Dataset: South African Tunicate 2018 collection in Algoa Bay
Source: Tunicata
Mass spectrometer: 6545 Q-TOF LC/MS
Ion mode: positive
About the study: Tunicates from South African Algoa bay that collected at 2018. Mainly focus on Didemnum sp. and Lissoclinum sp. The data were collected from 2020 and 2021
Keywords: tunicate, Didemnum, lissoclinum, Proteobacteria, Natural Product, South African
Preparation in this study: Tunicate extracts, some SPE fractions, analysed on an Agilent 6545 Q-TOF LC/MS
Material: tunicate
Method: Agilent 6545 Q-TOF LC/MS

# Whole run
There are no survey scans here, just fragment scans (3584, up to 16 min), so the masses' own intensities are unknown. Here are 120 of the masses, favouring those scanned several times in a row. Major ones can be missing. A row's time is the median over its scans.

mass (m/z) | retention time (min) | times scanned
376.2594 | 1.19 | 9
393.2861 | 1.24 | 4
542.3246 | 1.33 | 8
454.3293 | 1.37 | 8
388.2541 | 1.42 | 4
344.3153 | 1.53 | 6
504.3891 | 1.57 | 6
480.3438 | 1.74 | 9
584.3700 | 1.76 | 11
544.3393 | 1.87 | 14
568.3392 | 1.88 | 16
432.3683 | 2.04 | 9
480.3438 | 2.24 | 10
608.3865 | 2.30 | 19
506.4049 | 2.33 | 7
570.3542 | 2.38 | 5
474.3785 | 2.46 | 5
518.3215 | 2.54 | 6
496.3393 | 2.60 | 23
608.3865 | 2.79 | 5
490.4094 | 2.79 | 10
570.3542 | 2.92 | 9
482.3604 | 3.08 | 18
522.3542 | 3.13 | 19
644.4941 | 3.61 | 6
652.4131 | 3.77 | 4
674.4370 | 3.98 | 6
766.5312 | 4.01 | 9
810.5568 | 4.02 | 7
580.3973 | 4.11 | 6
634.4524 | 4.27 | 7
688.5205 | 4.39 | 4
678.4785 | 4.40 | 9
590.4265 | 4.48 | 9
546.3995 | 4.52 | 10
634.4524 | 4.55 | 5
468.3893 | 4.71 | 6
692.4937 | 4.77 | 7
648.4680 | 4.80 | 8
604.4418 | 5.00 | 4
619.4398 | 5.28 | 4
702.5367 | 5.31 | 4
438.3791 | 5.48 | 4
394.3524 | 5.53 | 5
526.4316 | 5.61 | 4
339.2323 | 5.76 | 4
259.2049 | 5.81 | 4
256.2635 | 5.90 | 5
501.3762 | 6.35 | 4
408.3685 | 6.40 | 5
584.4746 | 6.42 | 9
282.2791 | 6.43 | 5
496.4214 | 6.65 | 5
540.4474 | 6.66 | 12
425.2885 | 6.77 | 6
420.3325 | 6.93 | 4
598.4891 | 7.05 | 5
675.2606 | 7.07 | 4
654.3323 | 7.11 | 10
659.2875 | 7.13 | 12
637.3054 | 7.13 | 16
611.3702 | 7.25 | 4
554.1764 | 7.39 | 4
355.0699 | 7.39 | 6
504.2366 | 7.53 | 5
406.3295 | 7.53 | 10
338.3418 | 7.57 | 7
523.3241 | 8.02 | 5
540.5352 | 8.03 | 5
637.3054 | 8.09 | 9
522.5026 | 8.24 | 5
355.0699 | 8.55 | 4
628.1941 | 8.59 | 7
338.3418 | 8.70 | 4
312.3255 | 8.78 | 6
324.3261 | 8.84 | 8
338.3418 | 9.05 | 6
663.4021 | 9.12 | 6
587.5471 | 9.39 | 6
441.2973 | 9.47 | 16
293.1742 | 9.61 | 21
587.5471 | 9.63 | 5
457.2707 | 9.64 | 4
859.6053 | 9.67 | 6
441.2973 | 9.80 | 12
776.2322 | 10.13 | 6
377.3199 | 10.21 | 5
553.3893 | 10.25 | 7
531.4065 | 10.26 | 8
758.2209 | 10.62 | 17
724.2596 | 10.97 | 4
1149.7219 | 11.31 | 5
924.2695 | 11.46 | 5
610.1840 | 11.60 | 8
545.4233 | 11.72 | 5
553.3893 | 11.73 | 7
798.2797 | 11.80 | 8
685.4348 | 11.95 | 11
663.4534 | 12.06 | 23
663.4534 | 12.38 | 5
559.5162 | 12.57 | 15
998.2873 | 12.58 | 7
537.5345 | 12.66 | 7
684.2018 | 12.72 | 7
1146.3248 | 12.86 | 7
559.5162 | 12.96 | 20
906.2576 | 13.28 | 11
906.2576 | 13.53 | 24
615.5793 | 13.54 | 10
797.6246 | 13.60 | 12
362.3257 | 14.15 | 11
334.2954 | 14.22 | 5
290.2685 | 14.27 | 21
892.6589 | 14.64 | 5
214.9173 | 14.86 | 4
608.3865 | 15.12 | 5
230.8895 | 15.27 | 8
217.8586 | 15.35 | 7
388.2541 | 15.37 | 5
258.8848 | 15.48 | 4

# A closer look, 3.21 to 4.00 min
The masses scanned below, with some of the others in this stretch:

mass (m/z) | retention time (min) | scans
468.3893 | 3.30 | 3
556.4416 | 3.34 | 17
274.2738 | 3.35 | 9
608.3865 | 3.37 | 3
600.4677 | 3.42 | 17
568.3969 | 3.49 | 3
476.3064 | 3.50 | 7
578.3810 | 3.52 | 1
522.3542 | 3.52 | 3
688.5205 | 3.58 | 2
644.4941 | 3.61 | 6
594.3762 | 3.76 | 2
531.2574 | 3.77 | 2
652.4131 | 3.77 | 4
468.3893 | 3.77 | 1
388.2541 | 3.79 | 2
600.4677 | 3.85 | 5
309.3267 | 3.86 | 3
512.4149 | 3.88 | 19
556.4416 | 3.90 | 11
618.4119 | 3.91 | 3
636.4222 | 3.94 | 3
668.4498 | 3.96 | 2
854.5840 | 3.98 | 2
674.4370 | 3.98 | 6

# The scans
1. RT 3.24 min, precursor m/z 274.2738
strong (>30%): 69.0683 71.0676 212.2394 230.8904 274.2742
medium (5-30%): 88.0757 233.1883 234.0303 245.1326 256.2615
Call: Best ion formula, uncertain: C16H36NO2+. Much of the strong signal is not assigned to this ion.

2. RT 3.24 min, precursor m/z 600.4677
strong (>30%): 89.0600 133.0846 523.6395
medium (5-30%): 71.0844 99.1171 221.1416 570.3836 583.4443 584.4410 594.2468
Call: [M+NH4]+ of C30H62O10; probably Polidocanol, CCCCCCCCCCCCOCCOCCOCCOCCOCCOCCOCCOCCOCCO or a near isomer. (p = 0.87). Class: Organooxygen compounds.
Assigned peaks:
  583.4443 C30H63O10+ (loss of NH3)
  221.1416 C13H19NO2+•
  99.1171 C7H15+
  89.0600 C4H9O2+

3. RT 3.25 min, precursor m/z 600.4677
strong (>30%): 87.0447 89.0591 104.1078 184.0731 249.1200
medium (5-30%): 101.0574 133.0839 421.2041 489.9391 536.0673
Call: Fragments with one fitting formula: 104.1078 C5H14NO+, 89.0591 C4H9O2+, 87.0447 C4H7O2+. Commonly read as 104.1078 (choline), 89.0591 (polyethylene glycol unit), though other structures fit. Formula: undetermined. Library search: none.

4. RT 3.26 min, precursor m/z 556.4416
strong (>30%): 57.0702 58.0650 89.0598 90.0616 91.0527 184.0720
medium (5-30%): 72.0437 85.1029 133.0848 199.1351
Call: Fragments with one fitting formula: 89.0598 C4H9O2+, 72.0437 C3H6NO+, 58.0650 C3H8N+, 57.0702 C4H9+. Commonly read as 89.0598 (polyethylene glycol unit), though other structures fit. Formula: undetermined. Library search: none.

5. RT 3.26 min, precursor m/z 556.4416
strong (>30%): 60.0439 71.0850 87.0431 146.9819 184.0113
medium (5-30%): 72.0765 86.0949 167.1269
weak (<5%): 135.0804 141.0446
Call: Best ion formula, uncertain: C28H62NO9+. (p = 0.71).
Assigned peaks:
  87.0431 C4H7O2+
  71.0850 C5H11+

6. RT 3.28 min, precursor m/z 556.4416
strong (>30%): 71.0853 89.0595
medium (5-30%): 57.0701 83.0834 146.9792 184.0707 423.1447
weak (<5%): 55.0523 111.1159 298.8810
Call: [M+NH4]+ of C28H58O9; probably Octaethylene glycol monododecyl ether, CCCCCCCCCCCCOCCOCCOCCOCCOCCOCCOCCOCCO or a near isomer. (p = 0.71). Class: Organooxygen compounds.
Assigned peaks:
  89.0595 C4H9O2+
  71.0853 C5H11+
  57.0701 C4H9+

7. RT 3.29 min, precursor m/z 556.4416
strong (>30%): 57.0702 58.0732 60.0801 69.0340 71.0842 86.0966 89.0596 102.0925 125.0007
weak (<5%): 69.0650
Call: Best ion formula, uncertain: C28H62NO9+. (p = 0.71).
Assigned peaks:
  89.0596 C4H9O2+
  69.0340 C4H5O+
  57.0702 C4H9+

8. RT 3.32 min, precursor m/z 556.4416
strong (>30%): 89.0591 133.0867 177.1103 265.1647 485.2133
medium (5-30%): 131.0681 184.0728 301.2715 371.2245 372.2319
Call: [M+NH4]+ of C28H58O9; probably Octaethylene glycol monododecyl ether, CCCCCCCCCCCCOCCOCCOCCOCCOCCOCCOCCOCCO or a near isomer. (p = 0.74). Class: Organooxygen compounds.
Assigned peaks:
  265.1647 C12H25O6+
  133.0867 C6H13O3+
  89.0591 C4H9O2+

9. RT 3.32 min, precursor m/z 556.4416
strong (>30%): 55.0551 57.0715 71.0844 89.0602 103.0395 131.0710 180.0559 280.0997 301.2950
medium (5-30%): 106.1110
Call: The ion is C28H62NO9+.

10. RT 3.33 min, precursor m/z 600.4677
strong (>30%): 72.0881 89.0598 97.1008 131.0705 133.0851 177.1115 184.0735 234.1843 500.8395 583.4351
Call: Fragments with one fitting formula: 131.0705 C6H11O3+, 97.1008 C7H13+, 89.0598 C4H9O2+. Commonly read as 89.0598 (polyethylene glycol unit), though other structures fit. Formula: undetermined. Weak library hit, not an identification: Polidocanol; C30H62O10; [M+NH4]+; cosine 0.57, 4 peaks.

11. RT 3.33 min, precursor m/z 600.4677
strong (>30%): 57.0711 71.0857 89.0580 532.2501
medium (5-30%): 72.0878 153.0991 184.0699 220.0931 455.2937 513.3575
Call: The ion is C30H66NO10+.

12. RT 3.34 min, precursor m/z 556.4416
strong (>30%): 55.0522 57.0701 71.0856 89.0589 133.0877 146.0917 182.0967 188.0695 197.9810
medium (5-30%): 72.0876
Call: The ion is C28H62NO9+.

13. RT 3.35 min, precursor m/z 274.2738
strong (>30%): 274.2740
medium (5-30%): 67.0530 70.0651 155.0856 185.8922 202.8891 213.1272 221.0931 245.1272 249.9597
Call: The ion is C16H36NO2+. A better scan would help confirm this.

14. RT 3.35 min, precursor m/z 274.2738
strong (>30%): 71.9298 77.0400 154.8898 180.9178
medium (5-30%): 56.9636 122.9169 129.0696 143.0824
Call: Best ion formula, uncertain: C16H36NO2+. Much of the strong signal is not assigned to this ion.

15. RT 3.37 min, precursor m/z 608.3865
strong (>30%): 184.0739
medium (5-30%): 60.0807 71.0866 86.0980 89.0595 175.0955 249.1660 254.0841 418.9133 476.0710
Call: Fragments with one fitting formula: 89.0595 C4H9O2+, 60.0807 C3H10N+. Commonly read as 89.0595 (polyethylene glycol unit), though other structures fit. Formula: undetermined. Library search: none.

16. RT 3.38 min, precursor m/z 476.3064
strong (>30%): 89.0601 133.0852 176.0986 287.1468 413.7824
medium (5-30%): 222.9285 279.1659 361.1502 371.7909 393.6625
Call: [M+NH4]+ of C20H42O11, probably decaethylene glycol, OCCOCCOCCOCCOCCOCCOCCOCCOCCOCCO. Much of the strong signal is not assigned to this ion.

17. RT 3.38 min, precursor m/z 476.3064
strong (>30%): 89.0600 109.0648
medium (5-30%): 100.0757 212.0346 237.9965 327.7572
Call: [M+NH4]+ of C20H42O11, probably decaethylene glycol, OCCOCCOCCOCCOCCOCCOCCOCCOCCOCCO. (p = 0.83).
Ranked candidates for C20H42O11 [M+NH4]+:
  decaethylene glycol, OCCOCCOCCOCCOCCOCCOCCOCCOCCOCCO, p=0.83
  something else, p=0.17
Assigned peaks:
  109.0648 C7H9O+
  89.0600 C4H9O2+ (piece *CCOCCO)

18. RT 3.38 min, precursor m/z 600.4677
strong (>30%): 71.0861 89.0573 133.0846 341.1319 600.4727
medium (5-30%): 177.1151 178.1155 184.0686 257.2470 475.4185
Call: The ion is C30H66NO10+. Much of the strong signal is not assigned to this ion.

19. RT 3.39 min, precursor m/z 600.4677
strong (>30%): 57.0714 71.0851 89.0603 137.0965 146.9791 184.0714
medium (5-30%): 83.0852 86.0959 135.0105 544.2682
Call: Fragments with one fitting formula: 137.0965 C9H13O+, 89.0603 C4H9O2+, 86.0959 C5H12N+, 83.0852 C6H11+, 71.0851 C5H11+. Commonly read as 89.0603 (polyethylene glycol unit), though other structures fit. Formula: undetermined. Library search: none.

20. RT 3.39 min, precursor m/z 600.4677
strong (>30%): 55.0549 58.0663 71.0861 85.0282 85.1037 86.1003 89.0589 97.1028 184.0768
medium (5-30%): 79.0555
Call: Fragments with one fitting formula: 89.0589 C4H9O2+, 85.0282 C4H5O2+, 71.0861 C5H11+, 55.0549 C4H7+. Commonly read as 89.0589 (polyethylene glycol unit), though other structures fit. Formula: undetermined. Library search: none.

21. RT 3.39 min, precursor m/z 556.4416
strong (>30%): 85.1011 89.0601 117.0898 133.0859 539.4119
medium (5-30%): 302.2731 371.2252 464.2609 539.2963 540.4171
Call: Likely formula C28H58O9 ([M+NH4]+, ion C28H62NO9+). (p = 1.00). Class: Organooxygen compounds.
Ranked candidates for C28H58O9 [M+NH4]+:
  Octaethylene glycol monododecyl ether, CCCCCCCCCCCCOCCOCCOCCOCCOCCOCCOCCOCCO, p=0.50
  CCCCCCOCCOCCOCCOCCOCCOCCOCCOCCOCCCCCC, p=0.04
  something else, p=0.46
Assigned peaks:
  539.4119 C28H59O9+ (loss of NH3)
  133.0859 C6H13O3+
  89.0601 C4H9O2+
  85.1011 C6H13+

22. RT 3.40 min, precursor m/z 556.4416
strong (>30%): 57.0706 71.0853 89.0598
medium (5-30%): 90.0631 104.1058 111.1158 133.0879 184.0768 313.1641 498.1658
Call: [M+NH4]+ of C28H58O9; probably Octaethylene glycol monododecyl ether, CCCCCCCCCCCCOCCOCCOCCOCCOCCOCCOCCOCCO or a near isomer. (p = 0.71). Class: Organooxygen compounds.
Assigned peaks:
  111.1158 C8H15+
  89.0598 C4H9O2+
  71.0853 C5H11+
  57.0706 C4H9+

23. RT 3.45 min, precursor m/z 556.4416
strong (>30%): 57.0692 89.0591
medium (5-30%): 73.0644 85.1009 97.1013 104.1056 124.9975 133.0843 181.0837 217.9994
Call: Likely formula C28H58O9 ([M+NH4]+, ion C28H62NO9+). (p = 1.00).
Ranked candidates for C28H58O9 [M+NH4]+:
  Octaethylene glycol monododecyl ether, CCCCCCCCCCCCOCCOCCOCCOCCOCCOCCOCCOCCO, p=0.45
  CCCCCCOCCOCCOCCOCCOCCOCCOCCOCCOCCCCCC, p=0.03
  something else, p=0.52
Assigned peaks:
  97.1013 C7H13+
  89.0591 C4H9O2+
  85.1009 C6H13+
  73.0644 C4H9O+
  57.0692 C4H9+

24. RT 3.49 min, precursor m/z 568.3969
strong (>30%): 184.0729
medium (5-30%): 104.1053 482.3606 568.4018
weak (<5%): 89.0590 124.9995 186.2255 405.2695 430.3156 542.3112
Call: Tentatively the lipid LPC 20:0;O (C28H58NO8P, [M+H]+). (p = 0.87).
Assigned peaks:
  568.4018 precursor
  482.3606 C24H53NO6P+ (loss of C4H6O2)
  184.0729 C5H15NO4P+

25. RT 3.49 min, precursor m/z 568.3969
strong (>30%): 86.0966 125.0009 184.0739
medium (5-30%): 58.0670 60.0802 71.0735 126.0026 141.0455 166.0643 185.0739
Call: The ion is C28H59NO8P+. (p = 0.95). Class: Glycerophospholipids.
Ranked candidates for C28H59NO8P [M]+:
  CCCCCCCCCCCCCCCCCCOCC(COP(=O)(O)OCC[N+](C)(C)C)OC(=O)OC, p=0.11
  CCCCCCCCCCCCCCCCOCC(COP(=O)(O)OCC[N+](C)(C)C)OCCCC(=O)O, p=0.07
  CCCCCCCCCCCCCCCCCCCC(=O)OCC(COP(=O)(O)OCC[N+](C)(C)C)OO, p=0.05
  something else, p=0.77
Assigned peaks:
  184.0739 C5H15NO4P+
  166.0643 C12H8N+
  86.0966 C5H12N+
  60.0802 C3H10N+

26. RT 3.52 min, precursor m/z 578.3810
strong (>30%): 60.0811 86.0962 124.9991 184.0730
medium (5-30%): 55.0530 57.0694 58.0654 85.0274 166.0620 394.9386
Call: The ion is C29H57NO8P+. (p = 0.98). Class: Glycerophospholipids.
Assigned peaks:
  184.0730 C5H15NO4P+
  166.0620 C5H13NO3P+
  124.9991 C2H6O4P+
  86.0962 C5H12N+
  85.0274 C4H5O2+
  60.0811 C3H10N+
  58.0654 C3H8N+
  57.0694 C4H9+

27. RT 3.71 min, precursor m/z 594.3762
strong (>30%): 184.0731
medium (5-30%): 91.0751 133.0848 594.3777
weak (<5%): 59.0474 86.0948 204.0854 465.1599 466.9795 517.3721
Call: Tentatively the lipid PC 21:1;O (C29H56NO9P, [M+H]+). (p = 0.57).
Assigned peaks:
  594.3777 precursor
  184.0731 C5H15NO4P+
  91.0751 C4H11O2+

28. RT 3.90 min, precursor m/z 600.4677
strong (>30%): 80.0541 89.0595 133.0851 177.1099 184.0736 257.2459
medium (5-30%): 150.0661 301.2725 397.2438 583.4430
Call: Losses from the precursor: NH3 to 583.4430. Fragments with one fitting formula: 89.0595 C4H9O2+. Commonly read as 89.0595 (polyethylene glycol unit), though other structures fit. Formula: undetermined. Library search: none.

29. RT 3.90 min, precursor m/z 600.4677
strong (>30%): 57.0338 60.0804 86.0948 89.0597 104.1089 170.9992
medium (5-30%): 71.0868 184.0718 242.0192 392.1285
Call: The ion is C30H66NO10+.

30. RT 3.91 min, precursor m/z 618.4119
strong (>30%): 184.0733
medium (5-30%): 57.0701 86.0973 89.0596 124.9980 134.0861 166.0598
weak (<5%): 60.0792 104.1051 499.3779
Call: Tentatively the lipid PC 24:2 (C32H60NO8P, [M+H]+). (p = 0.69).
Assigned peaks:
  184.0733 C5H15NO4P+
  86.0973 C5H12N+
  57.0701 C4H9+

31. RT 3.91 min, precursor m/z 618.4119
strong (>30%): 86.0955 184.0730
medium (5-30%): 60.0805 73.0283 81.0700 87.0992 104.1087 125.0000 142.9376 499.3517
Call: Fragments are those of a phosphatidylcholine. Mass fits PC 24:2, C32H60NO8P, as [M+H]+.
Assigned peaks:
  499.3517 C28H52O5P+ (loss of C4H9NO3)
  184.0730 C5H15NO4P+
  125.0000 C2H6O4P+
  86.0955 C5H12N+
  81.0700 C6H9+
  73.0283 C3H5O2+
  60.0805 C3H10N+

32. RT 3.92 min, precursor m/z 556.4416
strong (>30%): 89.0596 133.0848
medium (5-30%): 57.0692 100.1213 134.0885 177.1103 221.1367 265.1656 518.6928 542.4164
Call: [M+NH4]+ of C28H58O9; a weak lead is Octaethylene glycol monododecyl ether, CCCCCCCCCCCCOCCOCCOCCOCCOCCOCCOCCOCCO or something close to it. (p = 0.70). Class: Organooxygen compounds. A better scan would help confirm this.
Assigned peaks:
  265.1656 C12H25O6+
  89.0596 C4H9O2+
  57.0692 C4H9+

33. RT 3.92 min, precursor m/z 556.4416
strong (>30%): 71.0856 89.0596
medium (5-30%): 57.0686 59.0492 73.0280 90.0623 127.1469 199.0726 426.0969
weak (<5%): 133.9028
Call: [M+NH4]+ of C28H58O9; a weak lead is Octaethylene glycol monododecyl ether, CCCCCCCCCCCCOCCOCCOCCOCCOCCOCCOCCOCCO or something close to it. (p = 0.68). Class: Organooxygen compounds.
Assigned peaks:
  89.0596 C4H9O2+
  73.0280 C3H5O2+
  71.0856 C5H11+
  59.0492 C3H7O+

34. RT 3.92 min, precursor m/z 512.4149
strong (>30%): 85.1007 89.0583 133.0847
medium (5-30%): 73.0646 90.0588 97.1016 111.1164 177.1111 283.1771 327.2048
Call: The ion is C26H58NO8+. A better scan would help confirm this.

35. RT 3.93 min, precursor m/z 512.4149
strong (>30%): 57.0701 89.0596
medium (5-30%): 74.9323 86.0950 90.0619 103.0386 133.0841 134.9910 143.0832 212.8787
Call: Best ion formula, uncertain: C26H58NO8+. (p = 0.55).
Ranked candidates for C26H54O8 [M+NH4]+:
  Dodecylheptaglycol, CCCCCCCCCCCCOCCOCCOCCOCCOCCOCCOCCO, p=0.30
  something else, p=0.70
Assigned peaks:
  103.0386 C4H7O3+
  89.0596 C4H9O2+
  57.0701 C4H9+

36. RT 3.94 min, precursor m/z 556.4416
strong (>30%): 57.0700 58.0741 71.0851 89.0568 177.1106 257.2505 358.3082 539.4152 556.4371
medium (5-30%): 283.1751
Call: Likely formula C28H58O9 ([M+NH4]+, ion C28H62NO9+).

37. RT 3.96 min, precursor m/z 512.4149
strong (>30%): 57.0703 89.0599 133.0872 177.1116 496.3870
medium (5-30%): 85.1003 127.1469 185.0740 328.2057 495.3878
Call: Best ion formula, uncertain: C26H58NO8+. (p = 0.79).
Ranked candidates for C26H54O8 [M+NH4]+:
  Dodecylheptaglycol, CCCCCCCCCCCCOCCOCCOCCOCCOCCOCCOCCO, p=0.20
  something else, p=0.80
Assigned peaks:
  495.3878 C26H55O8+ (loss of NH3)
  177.1116 C8H17O4+
  89.0599 C4H9O2+
  85.1003 C6H13+
  57.0703 C4H9+

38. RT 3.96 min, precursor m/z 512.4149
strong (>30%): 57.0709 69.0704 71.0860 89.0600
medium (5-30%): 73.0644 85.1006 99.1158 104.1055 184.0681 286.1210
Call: Likely formula C26H54O8 ([M+NH4]+, ion C26H58NO8+). A better scan would help confirm this. (p = 0.76).
Ranked candidates for C26H54O8 [M+NH4]+:
  Dodecylheptaglycol, CCCCCCCCCCCCOCCOCCOCCOCCOCCOCCOCCO, p=0.39
  CCCCCCCOCCOCCOCCOCCOCCOCCOCCOCCCCC, p=0.03
  CCCCCCOCCOCCOCCOCCOCCOCCOCCOCCCCCC, p=0.03
  something else, p=0.55
Assigned peaks:
  99.1158 C7H15+
  89.0600 C4H9O2+
  85.1006 C6H13+
  73.0644 C4H9O+
  71.0860 C5H11+
  69.0704 C5H9+

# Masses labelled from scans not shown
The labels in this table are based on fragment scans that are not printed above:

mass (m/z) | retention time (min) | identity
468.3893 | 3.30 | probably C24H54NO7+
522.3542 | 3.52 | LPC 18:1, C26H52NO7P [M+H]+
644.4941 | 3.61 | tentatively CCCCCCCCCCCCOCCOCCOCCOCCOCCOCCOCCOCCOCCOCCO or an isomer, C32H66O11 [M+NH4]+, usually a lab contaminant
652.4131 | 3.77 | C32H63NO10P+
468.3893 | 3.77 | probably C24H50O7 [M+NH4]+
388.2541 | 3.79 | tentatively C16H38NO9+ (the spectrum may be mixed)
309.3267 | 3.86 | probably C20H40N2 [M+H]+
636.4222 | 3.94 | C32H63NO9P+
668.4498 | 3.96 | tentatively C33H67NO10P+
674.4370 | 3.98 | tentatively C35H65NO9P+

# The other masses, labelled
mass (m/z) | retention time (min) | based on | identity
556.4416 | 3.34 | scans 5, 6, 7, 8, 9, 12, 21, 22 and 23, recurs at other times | likely Octaethylene glycol monododecyl ether or an isomer, C28H58O9 [M+NH4]+, usually a lab contaminant (perhaps background, or a peak's tail)
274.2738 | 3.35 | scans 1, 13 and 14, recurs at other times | tentatively C16H36NO2+ (the spectrum may be mixed) (perhaps background, or a peak's tail)
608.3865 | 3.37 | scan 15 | unassigned
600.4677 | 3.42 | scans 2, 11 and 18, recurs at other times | likely Polidocanol or an isomer, C30H62O10 [M+NH4]+, usually a lab contaminant (perhaps background, or a peak's tail)
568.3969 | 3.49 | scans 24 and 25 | tentatively LPC 20:0;O, C28H58NO8P [M+H]+
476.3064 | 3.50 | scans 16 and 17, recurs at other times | likely decaethylene glycol, C20H42O11 [M+NH4]+ (the spectrum may be mixed), usually a lab contaminant (perhaps background, or a peak's tail)
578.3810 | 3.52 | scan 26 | C29H57NO8P+
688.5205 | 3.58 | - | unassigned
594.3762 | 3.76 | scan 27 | tentatively PC 21:1;O, C29H56NO9P [M+H]+
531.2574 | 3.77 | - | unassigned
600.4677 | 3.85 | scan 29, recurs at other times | probably C30H66NO10+ (perhaps background, or a peak's tail)
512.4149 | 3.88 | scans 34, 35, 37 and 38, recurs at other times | probably C26H54O8 [M+NH4]+ (perhaps background, or a peak's tail)
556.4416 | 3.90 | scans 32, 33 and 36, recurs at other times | tentatively Octaethylene glycol monododecyl ether or an isomer, C28H58O9 [M+NH4]+, usually a lab contaminant (perhaps background, or a peak's tail)
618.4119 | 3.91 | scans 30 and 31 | PC 24:2, C32H60NO8P [M+H]+
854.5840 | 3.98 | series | likely a PEG-type polymer or detergent, one of a series 44.026 Da apart in neutral mass